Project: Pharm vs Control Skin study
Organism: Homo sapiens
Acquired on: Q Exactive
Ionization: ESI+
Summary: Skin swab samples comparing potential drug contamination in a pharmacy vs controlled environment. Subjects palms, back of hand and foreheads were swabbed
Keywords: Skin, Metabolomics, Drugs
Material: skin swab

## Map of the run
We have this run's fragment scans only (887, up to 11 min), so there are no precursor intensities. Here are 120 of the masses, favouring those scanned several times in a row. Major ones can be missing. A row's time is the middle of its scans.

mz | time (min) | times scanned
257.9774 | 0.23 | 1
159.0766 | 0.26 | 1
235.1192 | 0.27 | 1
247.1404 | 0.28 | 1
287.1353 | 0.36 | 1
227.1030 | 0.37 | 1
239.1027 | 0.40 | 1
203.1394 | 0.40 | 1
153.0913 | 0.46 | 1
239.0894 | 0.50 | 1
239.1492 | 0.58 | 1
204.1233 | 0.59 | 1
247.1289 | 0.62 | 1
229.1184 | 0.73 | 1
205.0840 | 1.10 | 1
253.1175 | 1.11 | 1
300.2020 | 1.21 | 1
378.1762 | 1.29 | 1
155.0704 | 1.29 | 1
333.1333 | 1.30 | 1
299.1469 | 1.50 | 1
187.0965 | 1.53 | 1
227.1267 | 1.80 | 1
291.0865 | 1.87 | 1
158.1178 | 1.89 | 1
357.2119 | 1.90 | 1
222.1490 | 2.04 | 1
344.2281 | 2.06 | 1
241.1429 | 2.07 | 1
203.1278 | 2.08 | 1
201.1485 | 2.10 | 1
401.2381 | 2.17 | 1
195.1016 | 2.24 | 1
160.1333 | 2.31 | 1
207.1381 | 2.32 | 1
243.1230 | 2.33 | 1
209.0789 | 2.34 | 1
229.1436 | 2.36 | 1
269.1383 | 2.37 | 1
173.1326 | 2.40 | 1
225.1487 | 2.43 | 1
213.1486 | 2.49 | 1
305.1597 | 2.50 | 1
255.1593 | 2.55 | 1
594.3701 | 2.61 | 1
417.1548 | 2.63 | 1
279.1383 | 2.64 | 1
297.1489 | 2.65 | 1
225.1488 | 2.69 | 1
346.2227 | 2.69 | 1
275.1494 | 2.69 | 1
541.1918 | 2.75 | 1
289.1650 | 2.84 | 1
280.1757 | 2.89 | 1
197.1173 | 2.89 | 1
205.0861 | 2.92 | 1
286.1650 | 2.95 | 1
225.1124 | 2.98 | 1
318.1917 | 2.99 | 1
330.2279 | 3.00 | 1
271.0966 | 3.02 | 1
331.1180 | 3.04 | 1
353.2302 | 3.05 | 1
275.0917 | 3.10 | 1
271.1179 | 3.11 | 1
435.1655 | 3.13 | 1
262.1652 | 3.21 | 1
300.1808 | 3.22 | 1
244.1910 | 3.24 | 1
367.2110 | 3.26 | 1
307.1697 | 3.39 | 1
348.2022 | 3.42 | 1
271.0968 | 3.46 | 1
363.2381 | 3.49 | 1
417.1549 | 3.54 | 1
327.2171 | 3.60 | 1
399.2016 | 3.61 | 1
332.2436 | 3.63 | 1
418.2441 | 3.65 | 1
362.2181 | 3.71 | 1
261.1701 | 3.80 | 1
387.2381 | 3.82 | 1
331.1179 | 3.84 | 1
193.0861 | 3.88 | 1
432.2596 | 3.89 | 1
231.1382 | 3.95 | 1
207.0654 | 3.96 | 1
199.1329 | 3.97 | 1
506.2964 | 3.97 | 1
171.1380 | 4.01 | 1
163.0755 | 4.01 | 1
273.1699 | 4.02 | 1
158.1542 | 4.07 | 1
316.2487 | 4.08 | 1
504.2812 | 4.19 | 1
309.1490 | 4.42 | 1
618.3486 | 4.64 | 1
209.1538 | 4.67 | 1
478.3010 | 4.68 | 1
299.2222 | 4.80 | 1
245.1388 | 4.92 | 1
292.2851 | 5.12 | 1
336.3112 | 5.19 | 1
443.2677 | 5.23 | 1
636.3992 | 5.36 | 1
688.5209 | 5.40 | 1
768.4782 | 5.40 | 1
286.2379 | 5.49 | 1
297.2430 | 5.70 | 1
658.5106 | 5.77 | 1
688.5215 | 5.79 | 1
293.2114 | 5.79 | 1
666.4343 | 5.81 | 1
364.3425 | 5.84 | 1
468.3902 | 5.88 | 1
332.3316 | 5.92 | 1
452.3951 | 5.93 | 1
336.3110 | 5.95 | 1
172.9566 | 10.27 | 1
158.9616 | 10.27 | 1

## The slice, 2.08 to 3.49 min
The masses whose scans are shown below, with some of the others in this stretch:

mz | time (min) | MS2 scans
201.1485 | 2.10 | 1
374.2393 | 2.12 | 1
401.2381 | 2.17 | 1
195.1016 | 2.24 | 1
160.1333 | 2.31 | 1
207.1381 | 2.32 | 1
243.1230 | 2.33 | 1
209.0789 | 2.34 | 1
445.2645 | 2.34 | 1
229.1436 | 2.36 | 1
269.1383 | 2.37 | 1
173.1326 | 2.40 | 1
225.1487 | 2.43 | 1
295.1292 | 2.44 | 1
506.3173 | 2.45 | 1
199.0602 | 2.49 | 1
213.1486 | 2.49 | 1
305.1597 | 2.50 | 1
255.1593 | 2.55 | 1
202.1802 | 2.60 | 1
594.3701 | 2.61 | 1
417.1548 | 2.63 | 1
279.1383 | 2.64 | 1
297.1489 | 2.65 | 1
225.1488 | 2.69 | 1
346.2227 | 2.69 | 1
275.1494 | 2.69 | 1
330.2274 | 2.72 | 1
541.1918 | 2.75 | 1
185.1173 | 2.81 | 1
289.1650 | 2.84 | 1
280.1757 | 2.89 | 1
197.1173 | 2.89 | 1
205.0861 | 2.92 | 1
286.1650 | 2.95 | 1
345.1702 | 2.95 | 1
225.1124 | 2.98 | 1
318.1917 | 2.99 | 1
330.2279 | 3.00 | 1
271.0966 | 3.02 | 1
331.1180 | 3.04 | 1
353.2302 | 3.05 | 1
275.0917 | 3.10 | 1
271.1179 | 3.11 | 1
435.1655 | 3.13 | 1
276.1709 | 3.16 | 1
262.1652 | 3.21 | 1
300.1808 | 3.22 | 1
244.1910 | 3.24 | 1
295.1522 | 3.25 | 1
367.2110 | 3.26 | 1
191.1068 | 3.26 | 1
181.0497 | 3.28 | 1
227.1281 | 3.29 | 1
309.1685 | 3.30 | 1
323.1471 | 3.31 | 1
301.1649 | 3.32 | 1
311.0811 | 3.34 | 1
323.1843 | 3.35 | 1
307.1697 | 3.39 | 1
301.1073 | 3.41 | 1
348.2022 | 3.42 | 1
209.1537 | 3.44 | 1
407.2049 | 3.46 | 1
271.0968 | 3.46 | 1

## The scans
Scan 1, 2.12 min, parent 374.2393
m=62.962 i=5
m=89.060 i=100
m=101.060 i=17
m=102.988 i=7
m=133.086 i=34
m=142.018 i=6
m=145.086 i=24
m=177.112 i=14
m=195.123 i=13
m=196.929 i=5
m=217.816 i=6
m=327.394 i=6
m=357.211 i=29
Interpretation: Likely formula C15H32O9 ([M+NH4]+, ion C15H36NO9+). Confidence 0.95. Class: Glycerolipids.
Annotated peaks:
- m/z 357.211 C15H33O9+
- m/z 195.123 C8H19O5+
- m/z 177.112 C8H17O4+
- m/z 145.086 C7H13O3+
- m/z 133.086 C6H13O3+
- m/z 101.060 C5H9O2+
- m/z 89.060 C4H9O2+
Structure candidates for C15H32O9 [M+NH4]+, most likely first:
- 32% 1,3-bis[2-[2-(2-hydroxyethoxy)ethoxy]ethoxy]propan-2-ol, OCCOCCOCCOCC(O)COCCOCCOCCO
- 7% OCCOCCOCC(COCCOCCO)OCCOCCO
- 4% OCCOCCOCCOCCOCCOCCOCC(O)CO
- 57% something else

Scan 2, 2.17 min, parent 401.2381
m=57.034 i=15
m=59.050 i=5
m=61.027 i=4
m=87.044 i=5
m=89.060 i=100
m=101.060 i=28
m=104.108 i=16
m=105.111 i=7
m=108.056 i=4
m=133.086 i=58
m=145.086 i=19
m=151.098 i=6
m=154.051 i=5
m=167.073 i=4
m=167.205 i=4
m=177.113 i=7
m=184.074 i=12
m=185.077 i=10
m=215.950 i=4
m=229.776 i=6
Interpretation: Likely formula C17H36O10 ([M+H]+, ion C17H37O10+). Confidence 0.97.
Annotated peaks:
- m/z 177.113 C8H17O4+
- m/z 145.086 C7H13O3+
- m/z 133.086 C6H13O3+
- m/z 101.060 C5H9O2+
- m/z 89.060 C4H9O2+
- m/z 87.044 C4H7O2+
- m/z 59.050 C3H7O+
- m/z 57.034 C3H5O+
Structure candidates for C17H36O10 [M+H]+, most likely first:
- 8% OCCOCCOCCOCCOCC(O)COCCOCCOCCO (in silico)
- 3% OCCOCCOCCOCCOCC(CO)OCCOCCOCCO (in silico)
- 89% something else

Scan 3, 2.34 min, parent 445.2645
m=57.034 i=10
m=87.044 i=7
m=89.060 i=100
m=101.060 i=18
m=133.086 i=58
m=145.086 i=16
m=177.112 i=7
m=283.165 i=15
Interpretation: Likely formula C19H40O11 ([M+H]+, ion C19H41O11+). Confidence 0.98. Class: Glycerolipids.
Annotated peaks:
- m/z 177.112 C8H17O4+
- m/z 145.086 C7H13O3+
- m/z 133.086 C6H13O3+
- m/z 101.060 C5H9O2+
- m/z 89.060 C4H9O2+
- m/z 87.044 C4H7O2+
- m/z 57.034 C3H5O+

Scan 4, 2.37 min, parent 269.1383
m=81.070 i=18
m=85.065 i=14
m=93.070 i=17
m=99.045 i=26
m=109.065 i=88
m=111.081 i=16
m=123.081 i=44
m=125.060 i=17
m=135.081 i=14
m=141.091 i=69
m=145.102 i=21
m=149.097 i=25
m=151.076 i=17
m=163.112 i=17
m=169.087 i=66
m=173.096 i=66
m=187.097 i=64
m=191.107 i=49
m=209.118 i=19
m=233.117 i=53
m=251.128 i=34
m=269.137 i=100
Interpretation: The ion is C14H21O5+. Confidence 0.99.
Annotated peaks:
- m/z 269.137 C14H21O5+ (precursor)
- m/z 251.128 C14H19O4+
- m/z 233.117 C14H17O3+
- m/z 209.118 C12H17O3+
- m/z 191.107 C12H15O2+
- m/z 187.097 C9H15O4+
- m/z 173.096 C12H13O+
- m/z 169.087 C9H13O3+
- m/z 163.112 C11H15O+
- m/z 151.076 C9H11O2+
- m/z 149.097 C10H13O+
- m/z 145.102 C11H13+
- m/z 141.091 C8H13O2+
- m/z 135.081 C9H11O+
- m/z 125.060 C7H9O2+
- m/z 123.081 C8H11O+
- m/z 111.081 C7H11O+
- m/z 109.065 C7H9O+
- m/z 99.045 C5H7O2+
- m/z 93.070 C7H9+
- m/z 85.065 C5H9O+
- m/z 81.070 C6H9+

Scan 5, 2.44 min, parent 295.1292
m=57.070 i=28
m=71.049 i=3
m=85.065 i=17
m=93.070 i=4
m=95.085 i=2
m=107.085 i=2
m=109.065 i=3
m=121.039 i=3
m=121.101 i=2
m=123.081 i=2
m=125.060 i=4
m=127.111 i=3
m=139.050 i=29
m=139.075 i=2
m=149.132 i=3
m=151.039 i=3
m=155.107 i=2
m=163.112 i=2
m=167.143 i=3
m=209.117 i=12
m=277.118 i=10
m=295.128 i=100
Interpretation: Likely formula C14H18N2O5 ([M+H]+, ion C14H19N2O5+). Confidence 0.75.
Annotated peaks:
- m/z 295.128 C14H19N2O5+ (precursor)
- m/z 277.118 C14H17N2O4+
- m/z 209.117 C12H17O3+
- m/z 167.143 C11H19O+
- m/z 163.112 C11H15O+
- m/z 155.107 C9H15O2+
- m/z 151.039 C8H7O3+
- m/z 149.132 C11H17+
- m/z 139.075 C8H11O2+
- m/z 139.050 C6H7N2O2+
- m/z 127.111 C8H15O+
- m/z 125.060 C7H9O2+
- m/z 123.081 C8H11O+
- m/z 121.101 C9H13+
- m/z 121.039 C6H5N2O+
- m/z 109.065 C7H9O+
- m/z 107.085 C8H11+
- m/z 95.085 C7H11+
- m/z 93.070 C7H9+
- m/z 85.065 C5H9O+
- m/z 71.049 C4H7O+
- m/z 57.070 C4H9+

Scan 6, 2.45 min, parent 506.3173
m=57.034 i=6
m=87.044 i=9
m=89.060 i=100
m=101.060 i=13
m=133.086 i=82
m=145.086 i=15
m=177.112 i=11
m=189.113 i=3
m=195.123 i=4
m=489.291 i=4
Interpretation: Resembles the [M+NH4]+ spectrum of undecaethylene glycol (OCCOCCOCCOCCOCCOCCOCCOCCOCCOCCOCCO, m/z 520.3328); the precursor differs by -CH2. That gives C21H44O12 ([M+NH4]+). Likely change: one CH2 fewer (demethylated form or lower homolog). The formula is firmer than the structure.
Annotated peaks:
- m/z 489.291 C21H45O12+
- m/z 177.112 C8H17O4+
- m/z 133.086 C6H13O3+
- m/z 89.060 C4H9O2+
- m/z 87.044 C4H7O2+

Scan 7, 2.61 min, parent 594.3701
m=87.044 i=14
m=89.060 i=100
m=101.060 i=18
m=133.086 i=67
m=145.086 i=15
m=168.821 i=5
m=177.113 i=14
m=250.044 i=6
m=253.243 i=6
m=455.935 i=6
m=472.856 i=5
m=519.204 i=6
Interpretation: Likely formula C25H52O14 ([M+NH4]+, ion C25H56NO14+). Confidence 0.96. Class: Glycerolipids.
Annotated peaks:
- m/z 177.113 C8H17O4+
- m/z 145.086 C7H13O3+
- m/z 133.086 C6H13O3+
- m/z 101.060 C5H9O2+
- m/z 89.060 C4H9O2+
- m/z 87.044 C4H7O2+
Structure candidates for C25H52O14 [M+NH4]+, most likely first:
- 7% OCCOCCOCCOCCOCCOCCOCC(O)COCCOCCOCCOCCOCCO (in silico)
- 5% OCCOCCOCCOCCOCCOCCOCCOCCOCCOCCOCCOCC(O)CO (in silico)
- 4% COC(O)COCCOCCOCCOCCOCCOCCOCCOCCOCCOCCOCCO
- 3% OCCOCCOCCOCCOCCOCCOCCOCC(O)COCCOCCOCCOCCO (in silico)
- 81% something else

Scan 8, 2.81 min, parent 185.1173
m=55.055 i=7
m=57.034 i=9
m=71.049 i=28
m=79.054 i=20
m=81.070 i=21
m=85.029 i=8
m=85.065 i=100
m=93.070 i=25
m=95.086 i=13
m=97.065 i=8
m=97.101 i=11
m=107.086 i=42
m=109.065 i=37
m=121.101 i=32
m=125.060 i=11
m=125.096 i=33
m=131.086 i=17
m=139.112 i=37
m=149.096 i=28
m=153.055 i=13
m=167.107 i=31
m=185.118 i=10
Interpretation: Level 3: related to the [M+H]+ ion of 6-[(2Z)-pent-2-en-1-yl]oxan-2-one, CCC=CCC1CCCC(=O)O1, with +O (+15.9949 Da). Likely C10H16O3, observed as [M+H]+. The scaffold is a hypothesis.
Annotated peaks:
- m/z 185.118 C10H17O3+ (precursor)
- m/z 167.107 C10H15O2+
- m/z 149.096 C10H13O+
- m/z 139.112 C9H15O+
- m/z 125.096 C8H13O+
- m/z 125.060 C7H9O2+
- m/z 109.065 C7H9O+
- m/z 107.086 C8H11+
- m/z 97.101 C7H13+
- m/z 97.065 C6H9O+
- m/z 95.086 C7H11+
- m/z 93.070 C7H9+
- m/z 85.065 C5H9O+
- m/z 85.029 C4H5O2+
- m/z 81.070 C6H9+
- m/z 79.054 C6H7+
- m/z 71.049 C4H7O+
- m/z 57.034 C3H5O+
- m/z 55.055 C4H7+

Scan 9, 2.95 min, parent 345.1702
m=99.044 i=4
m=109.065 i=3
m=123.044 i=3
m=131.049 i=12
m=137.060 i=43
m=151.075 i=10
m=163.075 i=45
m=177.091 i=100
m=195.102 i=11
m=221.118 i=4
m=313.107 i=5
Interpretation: Likely formula C20H24O5 ([M+H]+, ion C20H25O5+). Confidence 0.93.
Annotated peaks:
- m/z 221.118 C13H17O3+
- m/z 195.102 C11H15O3+
- m/z 177.091 C11H13O2+
- m/z 163.075 C10H11O2+
- m/z 151.075 C9H11O2+
- m/z 137.060 C8H9O2+
- m/z 131.049 C9H7O+

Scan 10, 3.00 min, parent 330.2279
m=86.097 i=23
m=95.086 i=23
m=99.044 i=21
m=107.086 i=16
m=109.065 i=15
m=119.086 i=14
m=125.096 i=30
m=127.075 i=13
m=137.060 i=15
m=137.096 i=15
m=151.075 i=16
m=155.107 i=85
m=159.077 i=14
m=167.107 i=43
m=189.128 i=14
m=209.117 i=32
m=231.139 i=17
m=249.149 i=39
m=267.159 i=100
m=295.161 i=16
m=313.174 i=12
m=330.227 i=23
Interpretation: The ion is C17H32NO5+. Confidence 0.93.
Annotated peaks:
- m/z 330.227 C17H32NO5+ (precursor)
- m/z 267.159 C15H23O4+
- m/z 249.149 C15H21O3+
- m/z 231.139 C15H19O2+
- m/z 167.107 C10H15O2+
- m/z 155.107 C9H15O2+
- m/z 151.075 C9H11O2+
- m/z 137.096 C9H13O+
- m/z 137.060 C8H9O2+
- m/z 127.075 C7H11O2+
- m/z 125.096 C8H13O+
- m/z 119.086 C9H11+
- m/z 109.065 C7H9O+
- m/z 107.086 C8H11+
- m/z 99.044 C5H7O2+
- m/z 95.086 C7H11+

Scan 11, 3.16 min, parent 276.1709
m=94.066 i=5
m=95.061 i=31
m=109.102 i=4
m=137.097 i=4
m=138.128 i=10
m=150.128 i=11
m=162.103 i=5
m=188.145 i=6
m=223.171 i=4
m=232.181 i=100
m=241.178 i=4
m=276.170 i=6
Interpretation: The ion is C15H22N3O2+. Confidence 0.95.
Annotated peaks:
- m/z 276.170 C15H22N3O2+ (precursor)
- m/z 232.181 C14H22N3+
- m/z 188.145 C13H18N+
- m/z 162.103 C9H12N3+
- m/z 150.128 C10H16N+
- m/z 138.128 C9H16N+
- m/z 95.061 C5H7N2+
- m/z 94.066 C6H8N+
Structure candidates for C15H21N3O2 [M+H]+, most likely first:
- 12% CCCCCc1cccn1C(Cc1cnc[nH]1)C(=O)O (in silico)
- 88% something else

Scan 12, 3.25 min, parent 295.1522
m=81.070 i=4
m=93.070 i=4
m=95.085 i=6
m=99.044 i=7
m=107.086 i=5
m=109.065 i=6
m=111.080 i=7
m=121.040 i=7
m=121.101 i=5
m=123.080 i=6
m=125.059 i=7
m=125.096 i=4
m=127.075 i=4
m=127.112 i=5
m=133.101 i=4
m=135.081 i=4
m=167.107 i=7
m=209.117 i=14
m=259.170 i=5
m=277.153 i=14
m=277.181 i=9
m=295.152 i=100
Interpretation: The ion is C14H24NaO5+. This ion alone may not settle the call. Confidence 0.97.
Annotated peaks:
- m/z 295.152 C14H24NaO5+ (precursor)
- m/z 209.117 C12H17O3+
- m/z 167.107 C10H15O2+
- m/z 135.081 C9H11O+
- m/z 133.101 C10H13+
- m/z 127.112 C8H15O+
- m/z 127.075 C7H11O2+
- m/z 125.096 C8H13O+
- m/z 125.059 C7H9O2+
- m/z 123.080 C8H11O+
- m/z 121.101 C9H13+
- m/z 111.080 C7H11O+
- m/z 109.065 C7H9O+
- m/z 107.086 C8H11+
- m/z 99.044 C5H7O2+
- m/z 95.085 C7H11+
- m/z 93.070 C7H9+
- m/z 81.070 C6H9+

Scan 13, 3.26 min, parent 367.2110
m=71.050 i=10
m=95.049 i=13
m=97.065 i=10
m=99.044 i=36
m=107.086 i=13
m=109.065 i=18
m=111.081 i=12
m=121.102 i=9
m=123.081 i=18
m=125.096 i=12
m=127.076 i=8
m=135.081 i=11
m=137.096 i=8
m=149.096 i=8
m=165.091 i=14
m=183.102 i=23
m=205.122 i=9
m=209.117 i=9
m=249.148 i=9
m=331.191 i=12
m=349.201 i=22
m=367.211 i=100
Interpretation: Likely formula C20H30O6 ([M+H]+, ion C20H31O6+). Confidence 0.80.
Annotated peaks:
- m/z 367.211 C20H31O6+ (precursor)
- m/z 349.201 C20H29O5+
- m/z 331.191 C20H27O4+
- m/z 249.148 C15H21O3+
- m/z 209.117 C12H17O3+
- m/z 205.122 C13H17O2+
- m/z 183.102 C10H15O3+
- m/z 165.091 C10H13O2+
- m/z 149.096 C10H13O+
- m/z 137.096 C9H13O+
- m/z 135.081 C9H11O+
- m/z 127.076 C7H11O2+
- m/z 125.096 C8H13O+
- m/z 123.081 C8H11O+
- m/z 121.102 C9H13+
- m/z 111.081 C7H11O+
- m/z 109.065 C7H9O+
- m/z 107.086 C8H11+
- m/z 99.044 C5H7O2+
- m/z 97.065 C6H9O+
- m/z 95.049 C6H7O+
- m/z 71.050 C4H7O+

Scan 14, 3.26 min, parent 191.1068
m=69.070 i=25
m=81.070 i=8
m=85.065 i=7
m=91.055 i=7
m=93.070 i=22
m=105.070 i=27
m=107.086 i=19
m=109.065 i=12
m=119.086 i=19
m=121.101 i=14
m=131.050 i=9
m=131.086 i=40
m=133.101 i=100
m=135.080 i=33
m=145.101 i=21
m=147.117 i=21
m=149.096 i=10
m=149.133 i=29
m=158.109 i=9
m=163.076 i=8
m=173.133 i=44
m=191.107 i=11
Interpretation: Likely formula C12H14O2 ([M+H]+, ion C12H15O2+). Confidence 0.71.
Annotated peaks:
- m/z 191.107 C12H15O2+ (precursor)
- m/z 163.076 C10H11O2+
- m/z 149.096 C10H13O+
- m/z 147.117 C11H15+
- m/z 145.101 C11H13+
- m/z 135.080 C9H11O+
- m/z 133.101 C10H13+
- m/z 131.086 C10H11+
- m/z 131.050 C9H7O+
- m/z 121.101 C9H13+
- m/z 119.086 C9H11+
- m/z 109.065 C7H9O+
- m/z 107.086 C8H11+
- m/z 105.070 C8H9+
- m/z 93.070 C7H9+
- m/z 91.055 C7H7+
- m/z 85.065 C5H9O+
- m/z 81.070 C6H9+
- m/z 69.070 C5H9+
Structure candidates for C12H14O2 [M+H]+, most likely first:
- 19% Ligustilide, CCCC=C1OC(=O)C2=C1CCC=C2
- 81% something else

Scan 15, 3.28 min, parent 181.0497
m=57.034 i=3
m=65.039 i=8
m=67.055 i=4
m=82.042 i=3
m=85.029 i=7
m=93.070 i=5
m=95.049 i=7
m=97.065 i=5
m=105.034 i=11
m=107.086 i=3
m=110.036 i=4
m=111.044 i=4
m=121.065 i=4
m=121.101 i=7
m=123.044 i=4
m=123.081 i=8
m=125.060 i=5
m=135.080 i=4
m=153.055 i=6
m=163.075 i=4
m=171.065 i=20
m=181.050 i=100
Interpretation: The ion is C9H9O4+. Confidence 1.00.
Annotated peaks:
- m/z 181.050 C9H9O4+ (precursor)
- m/z 153.055 C8H9O3+
- m/z 125.060 C7H9O2+
- m/z 123.044 C7H7O2+
- m/z 111.044 C6H7O2+
- m/z 110.036 C6H6O2+•
- m/z 105.034 C7H5O+
- m/z 97.065 C6H9O+
- m/z 95.049 C6H7O+
- m/z 93.070 C7H9+
- m/z 85.029 C4H5O2+
- m/z 67.055 C5H7+
- m/z 65.039 C5H5+
- m/z 57.034 C3H5O+

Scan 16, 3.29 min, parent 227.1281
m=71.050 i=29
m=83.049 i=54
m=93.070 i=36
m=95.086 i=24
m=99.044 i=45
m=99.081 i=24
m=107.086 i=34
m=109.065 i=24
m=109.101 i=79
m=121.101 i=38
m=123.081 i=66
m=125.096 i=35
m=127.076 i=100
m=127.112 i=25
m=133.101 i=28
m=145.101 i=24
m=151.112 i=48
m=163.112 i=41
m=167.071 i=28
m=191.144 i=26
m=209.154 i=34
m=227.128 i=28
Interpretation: The ion is C12H19O4+. A better scan would help confirm this. Confidence 0.97.
Annotated peaks:
- m/z 227.128 C12H19O4+ (precursor)
- m/z 167.071 C9H11O3+
- m/z 163.112 C11H15O+
- m/z 151.112 C10H15O+
- m/z 145.101 C11H13+
- m/z 133.101 C10H13+
- m/z 127.112 C8H15O+
- m/z 127.076 C7H11O2+
- m/z 125.096 C8H13O+
- m/z 123.081 C8H11O+
- m/z 121.101 C9H13+
- m/z 109.101 C8H13+
- m/z 109.065 C7H9O+
- m/z 107.086 C8H11+
- m/z 99.081 C6H11O+
- m/z 99.044 C5H7O2+
- m/z 95.086 C7H11+
- m/z 93.070 C7H9+
- m/z 83.049 C5H7O+
- m/z 71.050 C4H7O+

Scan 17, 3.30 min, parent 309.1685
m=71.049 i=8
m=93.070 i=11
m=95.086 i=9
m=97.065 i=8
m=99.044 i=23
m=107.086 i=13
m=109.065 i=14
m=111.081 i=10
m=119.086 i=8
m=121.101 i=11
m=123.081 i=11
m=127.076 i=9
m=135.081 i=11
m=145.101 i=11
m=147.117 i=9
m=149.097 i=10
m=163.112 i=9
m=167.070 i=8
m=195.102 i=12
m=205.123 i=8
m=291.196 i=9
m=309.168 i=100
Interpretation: Fragments with one fitting formula: 167.070 C9H11O3+, 163.112 C11H15O+, 149.097 C10H13O+, 147.117 C11H15+, 145.101 C11H13+, 135.081 C9H11O+, 127.076 C7H11O2+, 123.081 C8H11O+, 121.101 C9H13+, 119.086 C9H11+, 111.081 C7H11O+, 109.065 C7H9O+, 107.086 C8H11+, 99.044 C5H7O2+, 97.065 C6H9O+, 95.086 C7H11+, 93.070 C7H9+, 71.049 C4H7O+. No confident formula. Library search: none.

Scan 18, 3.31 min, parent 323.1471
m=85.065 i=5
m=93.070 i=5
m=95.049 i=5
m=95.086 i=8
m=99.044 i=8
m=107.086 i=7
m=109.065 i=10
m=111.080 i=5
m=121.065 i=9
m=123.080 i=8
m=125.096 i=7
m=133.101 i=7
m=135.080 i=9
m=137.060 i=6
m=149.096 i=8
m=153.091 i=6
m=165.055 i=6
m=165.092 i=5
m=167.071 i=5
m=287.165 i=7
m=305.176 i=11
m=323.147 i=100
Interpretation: Tentative composition C15H24NaO6+. This ion alone may not settle the call. Confidence 0.85.
Annotated peaks:
- m/z 323.147 C15H24NaO6+ (precursor)
- m/z 167.071 C9H11O3+
- m/z 165.092 C10H13O2+
- m/z 165.055 C9H9O3+
- m/z 153.091 C9H13O2+
- m/z 149.096 C10H13O+
- m/z 137.060 C8H9O2+
- m/z 135.080 C9H11O+
- m/z 133.101 C10H13+
- m/z 125.096 C8H13O+
- m/z 123.080 C8H11O+
- m/z 121.065 C8H9O+
- m/z 111.080 C7H11O+
- m/z 109.065 C7H9O+
- m/z 107.086 C8H11+
- m/z 99.044 C5H7O2+
- m/z 95.086 C7H11+
- m/z 95.049 C6H7O+
- m/z 93.070 C7H9+
- m/z 85.065 C5H9O+

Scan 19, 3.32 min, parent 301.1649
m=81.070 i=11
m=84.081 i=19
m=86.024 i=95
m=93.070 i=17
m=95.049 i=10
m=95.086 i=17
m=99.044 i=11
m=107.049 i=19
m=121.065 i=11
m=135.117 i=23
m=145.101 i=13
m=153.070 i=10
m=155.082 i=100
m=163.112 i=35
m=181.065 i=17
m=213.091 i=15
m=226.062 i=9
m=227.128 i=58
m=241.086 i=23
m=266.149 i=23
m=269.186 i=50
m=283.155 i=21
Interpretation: Neutral losses: H2O to 283.155. Fragments with one fitting formula: 163.112 C11H15O+, 155.082 C7H11N2O2+, 135.117 C10H15+, 121.065 C8H9O+, 107.049 C7H7O+, 99.044 C5H7O2+, 95.086 C7H11+, 95.049 C6H7O+, 93.070 C7H9+, 86.024 C3H4NO2+, 84.081 C5H10N+, 81.070 C6H9+. Possible markers: 84.081 (lysine or pipecolate immonium). No confident formula. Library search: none.

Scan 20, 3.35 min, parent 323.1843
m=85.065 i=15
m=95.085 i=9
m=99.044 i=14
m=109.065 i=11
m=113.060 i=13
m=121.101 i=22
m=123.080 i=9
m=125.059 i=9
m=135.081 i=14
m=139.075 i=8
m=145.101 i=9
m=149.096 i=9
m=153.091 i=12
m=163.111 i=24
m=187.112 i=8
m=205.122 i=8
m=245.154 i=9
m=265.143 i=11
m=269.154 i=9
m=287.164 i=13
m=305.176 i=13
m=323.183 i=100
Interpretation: Neutral losses: 2 H2O to 287.164, 3 H2O to 269.154. Fragments with one fitting formula: 163.111 C11H15O+, 153.091 C9H13O2+, 149.096 C10H13O+, 145.101 C11H13+, 135.081 C9H11O+, 123.080 C8H11O+, 121.101 C9H13+, 113.060 C6H9O2+, 109.065 C7H9O+, 99.044 C5H7O2+, 95.085 C7H11+, 85.065 C5H9O+. No confident formula. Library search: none. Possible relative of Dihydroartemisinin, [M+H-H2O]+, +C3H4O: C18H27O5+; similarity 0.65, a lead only.

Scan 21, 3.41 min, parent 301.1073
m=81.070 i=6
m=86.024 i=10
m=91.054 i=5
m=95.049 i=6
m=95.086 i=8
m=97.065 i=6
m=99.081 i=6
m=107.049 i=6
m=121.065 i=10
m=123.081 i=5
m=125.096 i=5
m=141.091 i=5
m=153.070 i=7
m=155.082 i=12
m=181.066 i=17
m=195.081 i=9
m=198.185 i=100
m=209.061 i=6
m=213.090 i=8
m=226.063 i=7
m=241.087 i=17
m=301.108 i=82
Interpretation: Tentative composition C17H17O5+.

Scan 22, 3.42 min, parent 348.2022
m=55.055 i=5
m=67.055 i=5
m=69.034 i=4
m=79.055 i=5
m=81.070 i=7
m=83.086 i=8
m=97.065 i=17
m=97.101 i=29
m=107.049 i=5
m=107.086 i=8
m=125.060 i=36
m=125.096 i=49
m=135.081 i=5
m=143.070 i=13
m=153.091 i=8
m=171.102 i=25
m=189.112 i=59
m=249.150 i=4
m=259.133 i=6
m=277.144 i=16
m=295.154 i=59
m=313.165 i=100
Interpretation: Tentative composition C16H30NO7+.
Annotated peaks:
- m/z 313.165 C16H25O6+
- m/z 295.154 C16H23O5+
- m/z 277.144 C16H21O4+
- m/z 259.133 C16H19O3+
- m/z 249.150 C15H21O3+
- m/z 189.112 C9H17O4+
- m/z 171.102 C9H15O3+
- m/z 153.091 C9H13O2+
- m/z 143.070 C7H11O3+
- m/z 135.081 C9H11O+
- m/z 125.096 C8H13O+
- m/z 125.060 C7H9O2+
- m/z 107.086 C8H11+
- m/z 107.049 C7H7O+
- m/z 97.101 C7H13+
- m/z 97.065 C6H9O+
- m/z 83.086 C6H11+
- m/z 81.070 C6H9+
- m/z 79.055 C6H7+
- m/z 67.055 C5H7+
- m/z 55.055 C4H7+

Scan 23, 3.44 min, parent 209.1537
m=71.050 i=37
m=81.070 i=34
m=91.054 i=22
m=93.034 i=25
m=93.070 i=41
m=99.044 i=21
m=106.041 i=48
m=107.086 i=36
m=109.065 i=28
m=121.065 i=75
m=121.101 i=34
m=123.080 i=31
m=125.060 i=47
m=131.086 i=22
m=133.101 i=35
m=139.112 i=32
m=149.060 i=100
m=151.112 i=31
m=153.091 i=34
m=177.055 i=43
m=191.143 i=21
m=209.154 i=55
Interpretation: Likely formula C13H20O2 ([M+H]+, ion C13H21O2+). Confidence 0.91.
Annotated peaks:
- m/z 209.154 C13H21O2+ (precursor)
- m/z 191.143 C13H19O+
- m/z 153.091 C9H13O2+
- m/z 151.112 C10H15O+
- m/z 139.112 C9H15O+
- m/z 133.101 C10H13+
- m/z 131.086 C10H11+
- m/z 125.060 C7H9O2+
- m/z 123.080 C8H11O+
- m/z 121.101 C9H13+
- m/z 121.065 C8H9O+
- m/z 109.065 C7H9O+
- m/z 107.086 C8H11+
- m/z 106.041 C7H6O+•
- m/z 99.044 C5H7O2+
- m/z 93.070 C7H9+
- m/z 93.034 C6H5O+
- m/z 91.054 C7H7+
- m/z 81.070 C6H9+
- m/z 71.050 C4H7O+

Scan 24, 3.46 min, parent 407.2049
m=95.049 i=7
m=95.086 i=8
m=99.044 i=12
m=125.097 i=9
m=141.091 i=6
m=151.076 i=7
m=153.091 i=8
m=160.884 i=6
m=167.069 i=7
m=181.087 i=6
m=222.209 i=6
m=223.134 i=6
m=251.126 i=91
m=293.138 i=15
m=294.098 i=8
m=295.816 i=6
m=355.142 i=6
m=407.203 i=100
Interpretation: Tentative composition C20H32NaO7+. A better scan would help confirm this. Confidence 0.70.
Annotated peaks:
- m/z 407.203 C20H32NaO7+ (precursor)
- m/z 293.138 C16H21O5+
- m/z 251.126 C12H20NaO4+
- m/z 223.134 C13H19O3+
- m/z 181.087 C10H13O3+
- m/z 153.091 C9H13O2+
- m/z 151.076 C9H11O2+
- m/z 141.091 C8H13O2+
- m/z 125.097 C8H13O+
- m/z 99.044 C5H7O2+
- m/z 95.086 C7H11+
- m/z 95.049 C6H7O+

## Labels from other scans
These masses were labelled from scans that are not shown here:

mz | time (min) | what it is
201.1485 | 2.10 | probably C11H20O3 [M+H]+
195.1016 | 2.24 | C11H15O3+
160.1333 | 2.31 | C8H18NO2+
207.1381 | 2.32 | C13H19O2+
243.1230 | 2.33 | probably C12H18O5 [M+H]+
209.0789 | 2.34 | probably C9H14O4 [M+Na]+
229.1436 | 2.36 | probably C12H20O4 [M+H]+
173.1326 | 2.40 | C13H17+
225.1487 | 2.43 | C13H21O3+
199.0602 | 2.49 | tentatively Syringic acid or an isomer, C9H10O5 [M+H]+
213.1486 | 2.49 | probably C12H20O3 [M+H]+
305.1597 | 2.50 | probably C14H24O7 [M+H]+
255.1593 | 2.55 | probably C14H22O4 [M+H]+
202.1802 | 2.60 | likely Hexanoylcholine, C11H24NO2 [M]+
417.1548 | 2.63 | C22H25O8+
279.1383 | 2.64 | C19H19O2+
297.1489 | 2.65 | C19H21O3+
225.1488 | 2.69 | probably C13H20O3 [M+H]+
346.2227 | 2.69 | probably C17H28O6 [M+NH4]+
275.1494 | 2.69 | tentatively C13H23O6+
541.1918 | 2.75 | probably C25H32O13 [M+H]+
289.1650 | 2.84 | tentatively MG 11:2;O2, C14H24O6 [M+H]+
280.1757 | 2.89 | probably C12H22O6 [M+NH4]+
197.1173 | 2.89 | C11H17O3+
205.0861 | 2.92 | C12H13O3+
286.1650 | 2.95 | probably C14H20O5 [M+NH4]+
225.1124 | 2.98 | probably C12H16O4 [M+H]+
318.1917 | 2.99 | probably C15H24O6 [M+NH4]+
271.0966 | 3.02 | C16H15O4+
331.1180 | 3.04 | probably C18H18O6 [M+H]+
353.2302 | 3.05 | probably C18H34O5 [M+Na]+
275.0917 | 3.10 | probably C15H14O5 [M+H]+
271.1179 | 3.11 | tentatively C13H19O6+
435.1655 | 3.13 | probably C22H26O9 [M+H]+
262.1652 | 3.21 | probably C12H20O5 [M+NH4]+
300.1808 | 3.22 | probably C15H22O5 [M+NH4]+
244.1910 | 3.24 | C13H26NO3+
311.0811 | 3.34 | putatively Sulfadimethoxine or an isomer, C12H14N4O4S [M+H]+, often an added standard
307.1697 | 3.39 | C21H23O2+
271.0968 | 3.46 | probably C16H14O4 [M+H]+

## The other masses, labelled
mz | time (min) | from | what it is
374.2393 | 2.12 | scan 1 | probably C15H32O9 [M+NH4]+, in a PEG-type series, so probably a contaminant
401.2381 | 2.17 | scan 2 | probably C17H36O10 [M+H]+
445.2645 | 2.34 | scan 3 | probably C19H40O11 [M+H]+
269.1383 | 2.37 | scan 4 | C14H21O5+
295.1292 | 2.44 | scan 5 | probably C14H18N2O5 [M+H]+
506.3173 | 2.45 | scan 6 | probably C21H44O12 [M+NH4]+, in a PEG-type series, so probably a contaminant
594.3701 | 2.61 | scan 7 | probably C25H52O14 [M+NH4]+, in a PEG-type series, so probably a contaminant
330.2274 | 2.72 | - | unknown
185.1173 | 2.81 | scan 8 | probably C10H16O3 [M+H]+
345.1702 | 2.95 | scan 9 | probably C20H24O5 [M+H]+
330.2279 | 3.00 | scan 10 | C17H32NO5+
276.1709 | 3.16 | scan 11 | C15H22N3O2+
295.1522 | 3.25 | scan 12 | probably C14H24NaO5+
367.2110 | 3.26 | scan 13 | probably C20H30O6 [M+H]+
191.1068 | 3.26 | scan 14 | probably C12H14O2 [M+H]+
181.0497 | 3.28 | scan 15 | C9H9O4+
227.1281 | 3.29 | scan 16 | probably C12H19O4+
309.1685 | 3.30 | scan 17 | unknown
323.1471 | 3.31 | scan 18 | tentatively C15H24NaO6+
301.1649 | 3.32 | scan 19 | unknown
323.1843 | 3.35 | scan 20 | unknown
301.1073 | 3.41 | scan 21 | tentatively C17H17O5+
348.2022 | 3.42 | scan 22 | tentatively C16H30NO7+
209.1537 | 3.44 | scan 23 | probably C13H20O2 [M+H]+
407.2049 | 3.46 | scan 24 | tentatively C20H32NaO7+